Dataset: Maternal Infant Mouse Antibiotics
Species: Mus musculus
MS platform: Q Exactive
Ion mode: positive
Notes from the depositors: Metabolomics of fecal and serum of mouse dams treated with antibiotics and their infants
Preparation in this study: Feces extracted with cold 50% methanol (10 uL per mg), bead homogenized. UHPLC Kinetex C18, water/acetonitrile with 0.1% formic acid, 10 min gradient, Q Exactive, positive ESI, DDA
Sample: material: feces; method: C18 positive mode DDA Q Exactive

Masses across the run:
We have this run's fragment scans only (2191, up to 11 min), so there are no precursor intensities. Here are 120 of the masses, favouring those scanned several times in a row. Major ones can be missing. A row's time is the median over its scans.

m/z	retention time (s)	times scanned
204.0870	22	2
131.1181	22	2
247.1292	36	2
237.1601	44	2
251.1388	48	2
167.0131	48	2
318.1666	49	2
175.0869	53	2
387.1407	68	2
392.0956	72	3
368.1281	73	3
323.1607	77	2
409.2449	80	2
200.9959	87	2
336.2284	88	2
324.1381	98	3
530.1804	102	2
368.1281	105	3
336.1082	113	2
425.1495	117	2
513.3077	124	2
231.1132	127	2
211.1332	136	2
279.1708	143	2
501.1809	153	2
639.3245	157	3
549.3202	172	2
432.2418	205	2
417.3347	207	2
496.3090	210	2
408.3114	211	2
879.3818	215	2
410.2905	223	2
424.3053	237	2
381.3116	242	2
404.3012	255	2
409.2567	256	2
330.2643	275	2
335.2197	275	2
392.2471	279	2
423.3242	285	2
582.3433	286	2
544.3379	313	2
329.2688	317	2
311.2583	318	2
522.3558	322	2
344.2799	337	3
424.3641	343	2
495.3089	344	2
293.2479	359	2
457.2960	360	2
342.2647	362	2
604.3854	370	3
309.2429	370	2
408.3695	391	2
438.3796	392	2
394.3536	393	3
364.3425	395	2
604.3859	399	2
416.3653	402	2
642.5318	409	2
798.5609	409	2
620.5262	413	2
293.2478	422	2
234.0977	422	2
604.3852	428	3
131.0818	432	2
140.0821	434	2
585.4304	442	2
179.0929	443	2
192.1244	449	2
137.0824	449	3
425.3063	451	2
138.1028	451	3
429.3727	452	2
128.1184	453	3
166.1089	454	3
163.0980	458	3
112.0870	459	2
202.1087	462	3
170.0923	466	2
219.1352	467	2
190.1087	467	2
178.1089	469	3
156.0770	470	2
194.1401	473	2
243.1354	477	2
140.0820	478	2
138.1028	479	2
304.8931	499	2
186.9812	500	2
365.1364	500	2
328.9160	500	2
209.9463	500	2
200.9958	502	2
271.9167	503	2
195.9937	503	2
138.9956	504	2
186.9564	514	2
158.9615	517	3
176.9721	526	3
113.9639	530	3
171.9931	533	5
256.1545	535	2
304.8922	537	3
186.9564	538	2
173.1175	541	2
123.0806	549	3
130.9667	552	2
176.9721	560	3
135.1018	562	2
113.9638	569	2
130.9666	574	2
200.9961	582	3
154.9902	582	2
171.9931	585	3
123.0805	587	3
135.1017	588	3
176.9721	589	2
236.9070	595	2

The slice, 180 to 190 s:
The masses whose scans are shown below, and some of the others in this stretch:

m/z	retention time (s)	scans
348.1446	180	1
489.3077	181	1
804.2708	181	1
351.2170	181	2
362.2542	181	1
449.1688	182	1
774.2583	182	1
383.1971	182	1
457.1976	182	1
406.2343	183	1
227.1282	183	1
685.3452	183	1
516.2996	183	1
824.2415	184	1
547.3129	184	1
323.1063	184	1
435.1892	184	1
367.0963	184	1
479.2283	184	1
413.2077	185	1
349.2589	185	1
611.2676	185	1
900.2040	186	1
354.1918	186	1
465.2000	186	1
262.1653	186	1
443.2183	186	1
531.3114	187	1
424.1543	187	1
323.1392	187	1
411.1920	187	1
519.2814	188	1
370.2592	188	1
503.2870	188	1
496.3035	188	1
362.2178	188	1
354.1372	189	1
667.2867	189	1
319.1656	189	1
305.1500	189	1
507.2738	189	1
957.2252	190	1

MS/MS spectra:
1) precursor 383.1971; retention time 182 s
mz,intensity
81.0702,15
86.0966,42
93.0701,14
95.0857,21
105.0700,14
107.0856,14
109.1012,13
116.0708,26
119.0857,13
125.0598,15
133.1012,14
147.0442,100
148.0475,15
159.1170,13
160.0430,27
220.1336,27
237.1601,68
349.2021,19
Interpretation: Ion formula probably C22H27N2O4+.
Structure candidates for C22H26N2O4 [M+H]+, most likely first: 0.08 CC1=CCC(C)(C)C=CC(=NOC(=O)c2cccc([N+](=O)[O-])c2)C(C)=CCC1; 0.07 CC1=CCC(C)(C)C=CC(=NOC(=O)c2ccc([N+](=O)[O-])cc2)C(C)=CCC1; 0.04 NCCCCN(C(=O)C=Cc1ccc(O)cc1)C(=O)CCc1ccc(O)cc1 (in silico); 0.81 something else
Peaks: 81.0702 = C6H9+; 86.0966 = C5H12N+; 93.0701 = C7H9+; 95.0857 = C7H11+; 105.0700 = C8H9+; 107.0856 = C8H11+; 109.1012 = C8H13+; 116.0708 = C5H10NO2+; 119.0857 = C9H11+; 125.0598 = C7H9O2+; 133.1012 = C10H13+; 147.0442 = C9H7O2+; 159.1170 = C12H15+; 220.1336 = C13H18NO2+; 237.1601 = C13H21N2O2+

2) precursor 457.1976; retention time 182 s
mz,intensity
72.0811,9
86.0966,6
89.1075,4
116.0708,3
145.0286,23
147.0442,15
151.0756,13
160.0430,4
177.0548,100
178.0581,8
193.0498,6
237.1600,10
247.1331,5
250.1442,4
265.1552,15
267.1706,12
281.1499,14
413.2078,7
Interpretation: Ion C24H29N2O7+, likely [M+H]+ of C24H28N2O7; structure open. Class: Cinnamic acids and derivatives.
Peaks: 72.0811 = C4H10N+; 86.0966 = C5H12N+; 89.1075 = C4H13N2+; 145.0286 = C9H5O2+; 147.0442 = C9H7O2+; 151.0756 = C9H11O2+; 177.0548 = C10H9O3+; 193.0498 = C10H9O4+; 237.1600 = C13H21N2O2+; 247.1331 = C15H19O3+; 250.1442 = C14H20NO3+; 265.1552 = C14H21N2O3+; 267.1706 = C14H23N2O3+; 281.1499 = C14H21N2O4+; 413.2078 = C23H29N2O5+

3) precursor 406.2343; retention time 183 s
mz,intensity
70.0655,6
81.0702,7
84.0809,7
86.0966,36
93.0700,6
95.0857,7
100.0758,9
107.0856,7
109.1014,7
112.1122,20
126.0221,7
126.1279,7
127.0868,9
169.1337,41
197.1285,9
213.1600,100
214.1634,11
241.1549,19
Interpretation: Ion C21H32N3O5+, likely [M+H]+ of C21H31N3O5; structure open.
Peaks: 70.0655 = C4H8N+; 81.0702 = C6H9+; 84.0809 = C5H10N+; 86.0966 = C5H12N+; 93.0700 = C7H9+; 95.0857 = C7H11+; 100.0758 = C5H10NO+; 107.0856 = C8H11+; 109.1014 = C8H13+; 112.1122 = C7H14N+; 126.1279 = C8H16N+; 127.0868 = C6H11N2O+; 169.1337 = C9H17N2O+; 197.1285 = C10H17N2O2+; 213.1600 = C11H21N2O2+; 241.1549 = C12H21N2O3+

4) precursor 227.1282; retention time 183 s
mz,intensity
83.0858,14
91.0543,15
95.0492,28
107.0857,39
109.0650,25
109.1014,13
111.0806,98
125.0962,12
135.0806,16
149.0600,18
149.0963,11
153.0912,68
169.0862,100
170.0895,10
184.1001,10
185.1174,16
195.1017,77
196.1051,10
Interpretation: Ion formula C12H19O4+; adduct and structure open. May be an in-source fragment.
Peaks: 83.0858 = C6H11+; 91.0543 = C7H7+; 95.0492 = C6H7O+; 107.0857 = C8H11+; 109.0650 = C7H9O+; 109.1014 = C8H13+; 111.0806 = C7H11O+; 125.0962 = C8H13O+; 135.0806 = C9H11O+; 149.0600 = C9H9O2+; 149.0963 = C10H13O+; 153.0912 = C9H13O2+; 169.0862 = C9H13O3+; 185.1174 = C10H17O3+; 195.1017 = C11H15O3+

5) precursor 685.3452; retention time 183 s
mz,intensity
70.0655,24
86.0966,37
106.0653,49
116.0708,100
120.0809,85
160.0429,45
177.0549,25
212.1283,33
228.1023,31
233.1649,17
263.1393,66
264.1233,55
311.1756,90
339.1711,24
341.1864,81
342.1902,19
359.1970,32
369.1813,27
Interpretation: Ion formula probably C35H49N4O10+.
Peaks: 70.0655 = C4H8N+; 86.0966 = C5H12N+; 106.0653 = C7H8N+; 116.0708 = C5H10NO2+; 120.0809 = C8H10N+; 177.0549 = C10H9O3+; 212.1283 = C11H18NO3+; 228.1023 = C14H14NO2+; 233.1649 = C14H21N2O+; 263.1393 = C14H19N2O3+; 264.1233 = C14H18NO4+; 311.1756 = C19H23N2O2+; 339.1711 = C20H23N2O3+; 341.1864 = C20H25N2O3+; 359.1970 = C20H27N2O4+; 369.1813 = C21H25N2O4+

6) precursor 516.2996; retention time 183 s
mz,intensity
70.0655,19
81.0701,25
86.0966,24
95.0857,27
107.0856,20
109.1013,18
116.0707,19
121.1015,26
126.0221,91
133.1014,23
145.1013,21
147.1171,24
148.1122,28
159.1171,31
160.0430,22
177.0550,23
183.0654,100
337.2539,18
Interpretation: Ion C26H46NO7S+, likely [M+H]+ of C26H45NO7S; structure open. Class: Steroids and steroid derivatives.
Structure candidates for C26H45NO7S [M+H]+, most likely first: 0.09 CC(CCC(=O)NCCS(=O)(=O)O)C1CCC2C3(O)CCC4CC(O)CCC4(C)C3CC(O)C12C; 0.06 taurohyocholic acid, CC(CCC(=O)NCCS(=O)(=O)O)C1CCC2C3C(O)C(O)C4CC(O)CCC4(C)C3CCC12C; 0.04 Taurocholic acid, CC(CCC(=O)NCCS(=O)(=O)O)C1CCC2C3C(O)CC4CC(O)CCC4(C)C3CC(O)C12C; 0.81 something else
Peaks: 70.0655 = C4H8N+; 81.0701 = C6H9+; 86.0966 = C5H12N+; 95.0857 = C7H11+; 107.0856 = C8H11+; 109.1013 = C8H13+; 116.0707 = C5H10NO2+; 121.1015 = C9H13+; 126.0221 = C2H8NO3S+; 133.1014 = C10H13+; 145.1013 = C11H13+; 147.1171 = C11H15+; 148.1122 = C10H14N+; 159.1171 = C12H15+; 160.0430 = C6H10NO2S+; 177.0550 = C10H9O3+; 183.0654 = C9H11O4+; 337.2539 = C24H33O+

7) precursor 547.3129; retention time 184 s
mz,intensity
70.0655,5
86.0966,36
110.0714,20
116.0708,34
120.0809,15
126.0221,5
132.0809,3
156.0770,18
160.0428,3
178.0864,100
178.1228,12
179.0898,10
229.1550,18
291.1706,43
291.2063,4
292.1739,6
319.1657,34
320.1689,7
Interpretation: Ion C28H43N4O7+, likely [M+H]+ of C28H42N4O7; structure open.
Peaks: 70.0655 = C4H8N+; 86.0966 = C5H12N+; 110.0714 = C5H8N3+; 116.0708 = C5H10NO2+; 120.0809 = C8H10N+; 156.0770 = C6H10N3O2+; 178.0864 = C10H12NO2+; 178.1228 = C11H16NO+; 229.1550 = C11H21N2O3+; 291.1706 = C16H23N2O3+; 291.2063 = C17H27N2O2+; 319.1657 = C17H23N2O4+

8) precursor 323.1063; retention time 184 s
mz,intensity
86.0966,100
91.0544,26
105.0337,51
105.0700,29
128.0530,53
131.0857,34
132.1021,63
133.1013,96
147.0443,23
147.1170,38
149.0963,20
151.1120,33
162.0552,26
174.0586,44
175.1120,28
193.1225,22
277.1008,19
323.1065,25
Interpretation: Neutral losses: CH2O2 to 277.1008. Ranked ion formulas (unconfirmed): C15H19N2O4S+ 0.92. If right, neutral C15H18N2O4S, [M+H]+. Assuming C15H19N2O4S+: assigned product ions: 277.1008 C14H17N2O2S+, 193.1225 C12H17O2+, 175.1120 C12H15O+, 174.0586 C7H12NO2S+, 162.0552 C9H8NO2+, 151.1120 C10H15O+, 149.0963 C10H13O+, 147.1170 C11H15+, 147.0443 C9H7O2+, 133.1013 C10H13+, 132.1021 C6H14NO2+, 131.0857 C10H11+, 128.0530 C6H10NS+, 105.0700 C8H9+, 105.0337 C7H5O+, 91.0544 C7H7+, 86.0966 C5H12N+.

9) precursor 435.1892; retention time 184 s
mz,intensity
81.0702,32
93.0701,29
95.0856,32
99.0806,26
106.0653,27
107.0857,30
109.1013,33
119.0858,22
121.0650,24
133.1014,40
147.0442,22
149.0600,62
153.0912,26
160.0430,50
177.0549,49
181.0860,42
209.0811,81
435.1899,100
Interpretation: Ion C23H28N2NaO5+, likely [M+Na]+ of C23H28N2O5; structure open. Another ion of the same compound would help confirm this.
Peaks: 81.0702 = C6H9+; 93.0701 = C7H9+; 95.0856 = C7H11+; 99.0806 = C6H11O+; 106.0653 = C7H8N+; 107.0857 = C8H11+; 109.1013 = C8H13+; 119.0858 = C9H11+; 121.0650 = C8H9O+; 133.1014 = C10H13+; 147.0442 = C9H7O2+; 149.0600 = C9H9O2+; 153.0912 = C9H13O2+; 177.0549 = C10H9O3+; 181.0860 = C10H13O3+; 209.0811 = C11H13O4+; 435.1899 = C23H28N2NaO5+ precursor

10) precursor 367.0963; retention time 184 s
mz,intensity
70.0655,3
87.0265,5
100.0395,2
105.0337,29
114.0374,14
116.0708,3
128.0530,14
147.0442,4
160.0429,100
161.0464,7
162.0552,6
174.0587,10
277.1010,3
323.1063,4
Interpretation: Ion C16H19N2O6S+, likely [M+H]+ of C16H18N2O6S; structure open.
Structure candidates for C16H18N2O6S [M+H]+, most likely first: 0.15 CC1(C)SC(C(NC(=O)C(=O)c2ccccc2)C(=O)O)NC1C(=O)O (in silico); 0.05 CC1(C)SC(C(=O)C(NC(=O)c2ccccc2)C(=O)O)NC1C(=O)O (in silico); 0.80 something else
Peaks: 87.0265 = C4H7S+; 105.0337 = C7H5O+; 114.0374 = C5H8NS+; 128.0530 = C6H10NS+; 160.0429 = C6H10NO2S+; 162.0552 = C9H8NO2+; 174.0587 = C7H12NO2S+; 323.1063 = C15H19N2O4S+

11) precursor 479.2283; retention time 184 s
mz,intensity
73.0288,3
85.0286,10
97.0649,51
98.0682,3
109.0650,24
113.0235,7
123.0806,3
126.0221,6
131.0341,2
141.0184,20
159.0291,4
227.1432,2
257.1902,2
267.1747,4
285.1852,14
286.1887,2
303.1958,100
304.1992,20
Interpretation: Ion C25H35O9+, likely [M+H]+ of C25H34O9; structure open. Class: Steroids and steroid derivatives.
Structure candidates for C25H34O9 [M+H]+, most likely first: 0.07 4-Hadg, CC12CCC3C(CCC4=C(OC5OC(C(=O)O)C(O)C(O)C5O)C(=O)CCC43C)C1CCC2=O; 0.03 CC12CCC(=O)C=C1CCC1C2CCC2(C)C(OC3OC(C(=O)O)C(O)C(O)C3O)C(=O)CC12 (in silico); 0.90 something else
Peaks: 85.0286 = C4H5O2+; 97.0649 = C6H9O+; 109.0650 = C7H9O+; 113.0235 = C5H5O3+; 141.0184 = C6H5O4+; 267.1747 = C19H23O+; 285.1852 = C19H25O2+; 303.1958 = C19H27O3+

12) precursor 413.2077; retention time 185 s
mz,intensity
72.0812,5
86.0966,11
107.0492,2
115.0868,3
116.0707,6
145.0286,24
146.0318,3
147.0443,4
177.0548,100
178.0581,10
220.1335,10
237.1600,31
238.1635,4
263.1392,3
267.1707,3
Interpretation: Appears at about the same time as scan 9, and the two masses fit one molecule, C23H28N2O5, as [M+Na]+ there and [M+H]+ here. That would make the ion C23H29N2O5+.
Peaks: 115.0868 = C5H11N2O+; 145.0286 = C9H5O2+; 177.0548 = C10H9O3+; 220.1335 = C13H18NO2+; 237.1600 = C13H21N2O2+; 263.1392 = C14H19N2O3+

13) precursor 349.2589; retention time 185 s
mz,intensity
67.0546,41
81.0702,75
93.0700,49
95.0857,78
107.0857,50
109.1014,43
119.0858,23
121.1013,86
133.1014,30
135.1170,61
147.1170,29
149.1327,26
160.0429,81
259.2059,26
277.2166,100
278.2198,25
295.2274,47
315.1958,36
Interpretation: Ion C18H37O6+, likely [M+H]+ of C18H36O6; structure open. Class: Fatty Acyls.
Structure candidates for C18H36O6 [M+H]+, most likely first: 0.19 9,10,12,13-Tetrahydroxyoctadecanoic acid, CCCCCC(O)C(O)CC(O)C(O)CCCCCCCC(=O)O; 0.05 O=C(O)CCCCCCCC(O)CCC(O)C(O)CCCCCO (in silico); 0.76 something else
Peaks: 67.0546 = C5H7+; 81.0702 = C6H9+; 93.0700 = C7H9+; 95.0857 = C7H11+; 107.0857 = C8H11+; 109.1014 = C8H13+; 119.0858 = C9H11+; 121.1013 = C9H13+; 133.1014 = C10H13+; 135.1170 = C10H15+; 147.1170 = C11H15+; 149.1327 = C11H17+; 259.2059 = C18H27O+; 277.2166 = C18H29O2+; 295.2274 = C18H31O3+

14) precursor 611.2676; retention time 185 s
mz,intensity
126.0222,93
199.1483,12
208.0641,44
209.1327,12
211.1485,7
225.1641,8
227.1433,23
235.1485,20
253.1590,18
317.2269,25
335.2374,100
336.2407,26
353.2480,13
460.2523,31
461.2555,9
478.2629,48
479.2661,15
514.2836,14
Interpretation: Ion C26H47N2O10S2+, likely [M+NH4]+ of C26H43NO10S2; structure open. Class: Steroids and steroid derivatives.
Peaks: 126.0222 = C2H8NO3S+; 199.1483 = C15H19+; 208.0641 = C7H14NO4S+; 211.1485 = C16H19+; 225.1641 = C17H21+; 227.1433 = C16H19O+; 514.2836 = C26H44NO7S+

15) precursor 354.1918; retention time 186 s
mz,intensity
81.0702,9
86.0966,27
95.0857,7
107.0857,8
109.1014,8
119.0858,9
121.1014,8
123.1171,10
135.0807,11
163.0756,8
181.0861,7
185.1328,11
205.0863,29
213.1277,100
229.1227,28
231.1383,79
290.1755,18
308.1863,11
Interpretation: Ion formula C18H28NO6+; adduct and structure open.
Peaks: 81.0702 = C6H9+; 86.0966 = C5H12N+; 95.0857 = C7H11+; 107.0857 = C8H11+; 109.1014 = C8H13+; 119.0858 = C9H11+; 121.1014 = C9H13+; 123.1171 = C9H15+; 135.0807 = C9H11O+; 163.0756 = C10H11O2+; 181.0861 = C10H13O3+; 185.1328 = C14H17+; 205.0863 = C12H13O3+; 213.1277 = C15H17O+; 229.1227 = C15H17O2+; 231.1383 = C15H19O2+; 290.1755 = C17H24NO3+; 308.1863 = C17H26NO4+

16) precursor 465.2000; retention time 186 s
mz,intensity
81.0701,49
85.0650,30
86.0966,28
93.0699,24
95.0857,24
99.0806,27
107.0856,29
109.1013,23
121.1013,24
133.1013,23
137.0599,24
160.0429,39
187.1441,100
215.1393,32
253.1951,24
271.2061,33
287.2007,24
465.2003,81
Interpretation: Ion C24H30N2NaO6+, likely [M+Na]+ of C24H30N2O6; structure open. Another ion of the same compound would help confirm this.
Peaks: 81.0701 = C6H9+; 85.0650 = C5H9O+; 86.0966 = C5H12N+; 93.0699 = C7H9+; 95.0857 = C7H11+; 99.0806 = C6H11O+; 107.0856 = C8H11+; 109.1013 = C8H13+; 121.1013 = C9H13+; 133.1013 = C10H13+; 137.0599 = C8H9O2+; 187.1441 = C9H19N2O2+; 215.1393 = C10H19N2O3+; 253.1951 = C19H25+; 271.2061 = C19H27O+; 287.2007 = C19H27O2+; 465.2003 = C24H30N2NaO6+ precursor

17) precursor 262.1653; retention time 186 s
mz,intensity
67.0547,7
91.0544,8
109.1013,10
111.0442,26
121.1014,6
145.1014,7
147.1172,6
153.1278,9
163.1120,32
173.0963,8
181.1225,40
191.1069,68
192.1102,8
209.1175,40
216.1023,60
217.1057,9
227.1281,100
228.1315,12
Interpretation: Ion C12H24NO5+, likely [M+NH4]+ of C12H20O5; structure open.
Peaks: 67.0547 = C5H7+; 91.0544 = C7H7+; 109.1013 = C8H13+; 111.0442 = C6H7O2+; 121.1014 = C9H13+; 145.1014 = C11H13+; 147.1172 = C11H15+; 153.1278 = C10H17O+; 163.1120 = C11H15O+; 173.0963 = C12H13O+; 181.1225 = C11H17O2+; 191.1069 = C12H15O2+; 209.1175 = C12H17O3+; 227.1281 = C12H19O4+

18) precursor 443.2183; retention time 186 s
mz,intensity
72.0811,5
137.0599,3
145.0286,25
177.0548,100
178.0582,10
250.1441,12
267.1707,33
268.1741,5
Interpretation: Elutes with scan 16, and together they fit one molecule, C24H30N2O6, as [M+Na]+ there and [M+H]+ here. That would make the ion C24H31N2O6+.
Peaks: 145.0286 = C9H5O2+; 177.0548 = C10H9O3+; 250.1441 = C14H20NO3+; 267.1707 = C14H23N2O3+

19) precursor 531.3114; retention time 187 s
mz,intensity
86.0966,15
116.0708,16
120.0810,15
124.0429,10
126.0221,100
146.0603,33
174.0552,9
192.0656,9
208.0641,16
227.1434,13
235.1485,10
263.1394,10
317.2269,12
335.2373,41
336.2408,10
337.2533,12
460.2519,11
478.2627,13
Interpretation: Ion C26H47N2O7S+, likely [M+NH4]+ of C26H43NO7S; structure open. A better scan would help confirm this.
Peaks: 86.0966 = C5H12N+; 116.0708 = C5H10NO2+; 120.0810 = C8H10N+; 124.0429 = C3H10NO2S+; 126.0221 = C2H8NO3S+; 146.0603 = C9H8NO+; 174.0552 = C10H8NO2+; 192.0656 = C10H10NO3+; 208.0641 = C7H14NO4S+; 227.1434 = C16H19O+; 263.1394 = C14H19N2O3+; 460.2519 = C26H38NO4S+; 478.2627 = C26H40NO5S+

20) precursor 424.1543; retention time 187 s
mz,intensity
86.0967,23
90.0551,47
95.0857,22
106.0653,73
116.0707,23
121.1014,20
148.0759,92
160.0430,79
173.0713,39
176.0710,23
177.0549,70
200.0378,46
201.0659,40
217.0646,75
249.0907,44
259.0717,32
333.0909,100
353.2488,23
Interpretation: Ion C19H26N3O6S+, likely [M+H]+ of C19H25N3O6S; structure open.
Peaks: 86.0967 = C5H12N+; 90.0551 = C3H8NO2+; 95.0857 = C7H11+; 106.0653 = C7H8N+; 116.0707 = C5H10NO2+; 121.1014 = C9H13+; 148.0759 = C9H10NO+; 160.0430 = C6H10NO2S+; 173.0713 = C10H9N2O+; 176.0710 = C10H10NO2+; 177.0549 = C10H9O3+; 200.0378 = C8H10NO3S+; 201.0659 = C11H9N2O2+; 259.0717 = C13H11N2O4+; 333.0909 = C16H17N2O4S+

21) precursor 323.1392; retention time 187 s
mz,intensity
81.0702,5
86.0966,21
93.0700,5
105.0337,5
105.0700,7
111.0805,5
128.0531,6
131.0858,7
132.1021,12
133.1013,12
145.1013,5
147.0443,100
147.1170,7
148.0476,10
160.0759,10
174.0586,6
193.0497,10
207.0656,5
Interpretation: [M+H]+ of C19H18N2O3; probably N-(p-Coumaroyl) serotonin, O=C(C=Cc1ccc(O)cc1)NCCc1c[nH]c2ccc(O)cc12 or a near isomer.
Structure candidates for C19H18N2O3 [M+H]+, most likely first: 0.28 N-(p-Coumaroyl) serotonin, O=C(C=Cc1ccc(O)cc1)NCCc1c[nH]c2ccc(O)cc12; 0.72 something else
Peaks: 81.0702 = C6H9+; 86.0966 = C5H12N+; 93.0700 = C7H9+; 105.0337 = C7H5O+; 105.0700 = C8H9+; 111.0805 = C7H11O+; 131.0858 = C10H11+; 133.1013 = C10H13+; 145.1013 = C11H13+; 147.0443 = C9H7O2+; 147.1170 = C11H15+; 160.0759 = C10H10NO+

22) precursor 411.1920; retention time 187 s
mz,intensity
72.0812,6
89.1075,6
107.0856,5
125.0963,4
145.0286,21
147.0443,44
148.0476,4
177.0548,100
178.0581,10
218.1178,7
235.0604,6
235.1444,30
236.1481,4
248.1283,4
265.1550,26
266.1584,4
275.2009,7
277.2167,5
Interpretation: Likely COc1cc(C=CC(=O)NCCCCNC(=O)C=Cc2ccc(O)cc2)ccc1O (C23H26N2O5, [M+H]+). Class: Cinnamic acids and derivatives.
Structure candidates for C23H26N2O5 [M+H]+, most likely first: 0.71 COc1cc(C=CC(=O)NCCCCNC(=O)C=Cc2ccc(O)cc2)ccc1O; 0.04 Coumaroyl feruloylputrescine, COc1cc(C=CC(=O)N(CCCCN)C(=O)C=Cc2ccc(O)cc2)ccc1O; 0.25 something else
Peaks: 72.0812 = C4H10N+; 89.1075 = C4H13N2+; 107.0856 = C8H11+; 145.0286 = C9H5O2+; 147.0443 = C9H7O2+ coumaroyl acylium; 177.0548 = C10H9O3+ feruloyl acylium; 218.1178 = C13H16NO2+ (*CCCCNC(=O)C=Cc1ccc(O)cc1); 235.0604 = C12H11O5+; 235.1444 = C13H19N2O2+ (*NCCCCNC(=O)C=Cc1ccc(O)cc1); 265.1550 = C14H21N2O3+

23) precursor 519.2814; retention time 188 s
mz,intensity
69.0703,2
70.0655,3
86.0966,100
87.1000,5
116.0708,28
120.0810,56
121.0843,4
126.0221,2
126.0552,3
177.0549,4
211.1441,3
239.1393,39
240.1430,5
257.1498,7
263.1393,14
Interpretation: Ion formula probably C26H39N4O7+. Class: Carboxylic acids and derivatives.
Peaks: 86.0966 = C5H12N+; 116.0708 = C5H10NO2+; 120.0810 = C8H10N+; 239.1393 = C12H19N2O3+; 257.1498 = C12H21N2O4+; 263.1393 = C14H19N2O3+

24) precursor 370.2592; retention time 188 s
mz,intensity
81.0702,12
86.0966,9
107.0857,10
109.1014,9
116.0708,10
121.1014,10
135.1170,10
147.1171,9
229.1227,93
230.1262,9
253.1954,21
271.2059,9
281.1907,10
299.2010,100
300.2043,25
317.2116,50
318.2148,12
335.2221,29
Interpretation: Ion C20H36NO5+, likely [M+NH4]+ of C20H32O5; structure open.
Peaks: 81.0702 = C6H9+; 107.0857 = C8H11+; 109.1014 = C8H13+; 121.1014 = C9H13+; 135.1170 = C10H15+; 147.1171 = C11H15+; 253.1954 = C19H25+; 271.2059 = C19H27O+; 281.1907 = C20H25O+; 299.2010 = C20H27O2+; 317.2116 = C20H29O3+; 335.2221 = C20H31O4+

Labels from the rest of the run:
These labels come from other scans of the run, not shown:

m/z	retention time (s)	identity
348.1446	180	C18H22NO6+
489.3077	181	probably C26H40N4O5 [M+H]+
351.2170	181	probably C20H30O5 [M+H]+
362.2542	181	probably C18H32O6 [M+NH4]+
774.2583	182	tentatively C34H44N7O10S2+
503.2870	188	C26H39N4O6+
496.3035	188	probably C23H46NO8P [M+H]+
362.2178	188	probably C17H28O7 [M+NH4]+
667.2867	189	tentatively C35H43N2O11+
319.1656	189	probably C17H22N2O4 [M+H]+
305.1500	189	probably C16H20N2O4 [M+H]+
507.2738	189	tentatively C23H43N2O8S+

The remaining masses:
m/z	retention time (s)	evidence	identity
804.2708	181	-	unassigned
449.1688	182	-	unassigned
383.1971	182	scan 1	tentatively C22H27N2O4+
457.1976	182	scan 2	probably C24H28N2O7 [M+H]+
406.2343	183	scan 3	probably C21H31N3O5 [M+H]+
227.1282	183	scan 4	C12H19O4+
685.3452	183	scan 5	tentatively C35H49N4O10+
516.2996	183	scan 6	probably C26H45NO7S [M+H]+
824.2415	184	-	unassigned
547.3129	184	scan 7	probably C28H42N4O7 [M+H]+
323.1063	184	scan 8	unassigned
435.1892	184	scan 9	probably C23H28N2O5 [M+Na]+
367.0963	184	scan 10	probably C16H18N2O6S [M+H]+
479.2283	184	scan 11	probably C25H34O9 [M+H]+
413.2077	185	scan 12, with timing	probably [M+H]+ of the molecule that gives 435.1892 (C23H28N2O5)
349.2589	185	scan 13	probably C18H36O6 [M+H]+
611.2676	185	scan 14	probably C26H43NO10S2 [M+NH4]+
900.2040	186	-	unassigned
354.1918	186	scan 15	C18H28NO6+
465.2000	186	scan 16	probably C24H30N2O6 [M+Na]+
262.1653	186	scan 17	probably C12H20O5 [M+NH4]+
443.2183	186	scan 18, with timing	probably [M+H]+ of the molecule that gives 465.2000 (C24H30N2O6)
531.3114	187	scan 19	probably C26H43NO7S [M+NH4]+
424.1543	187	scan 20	probably C19H25N3O6S [M+H]+
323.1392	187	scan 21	likely N-(p-Coumaroyl) serotonin or an isomer, C19H18N2O3 [M+H]+
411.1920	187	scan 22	likely COc1cc(C=CC(=O)NCCCCNC(=O)C=Cc2ccc(O)cc2)ccc1O, C23H26N2O5 [M+H]+
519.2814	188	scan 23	tentatively C26H39N4O7+
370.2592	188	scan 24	probably C20H32O5 [M+NH4]+
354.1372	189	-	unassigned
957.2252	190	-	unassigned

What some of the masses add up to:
- At 184 s, 2 masses probably come from one molecule, C23H28N2O5: 435.1892 [M+Na]+ and 413.2077 [M+H]+.
- At 186 s, 2 masses probably come from one molecule, C24H30N2O6: 465.2000 [M+Na]+ and 443.2183 [M+H]+.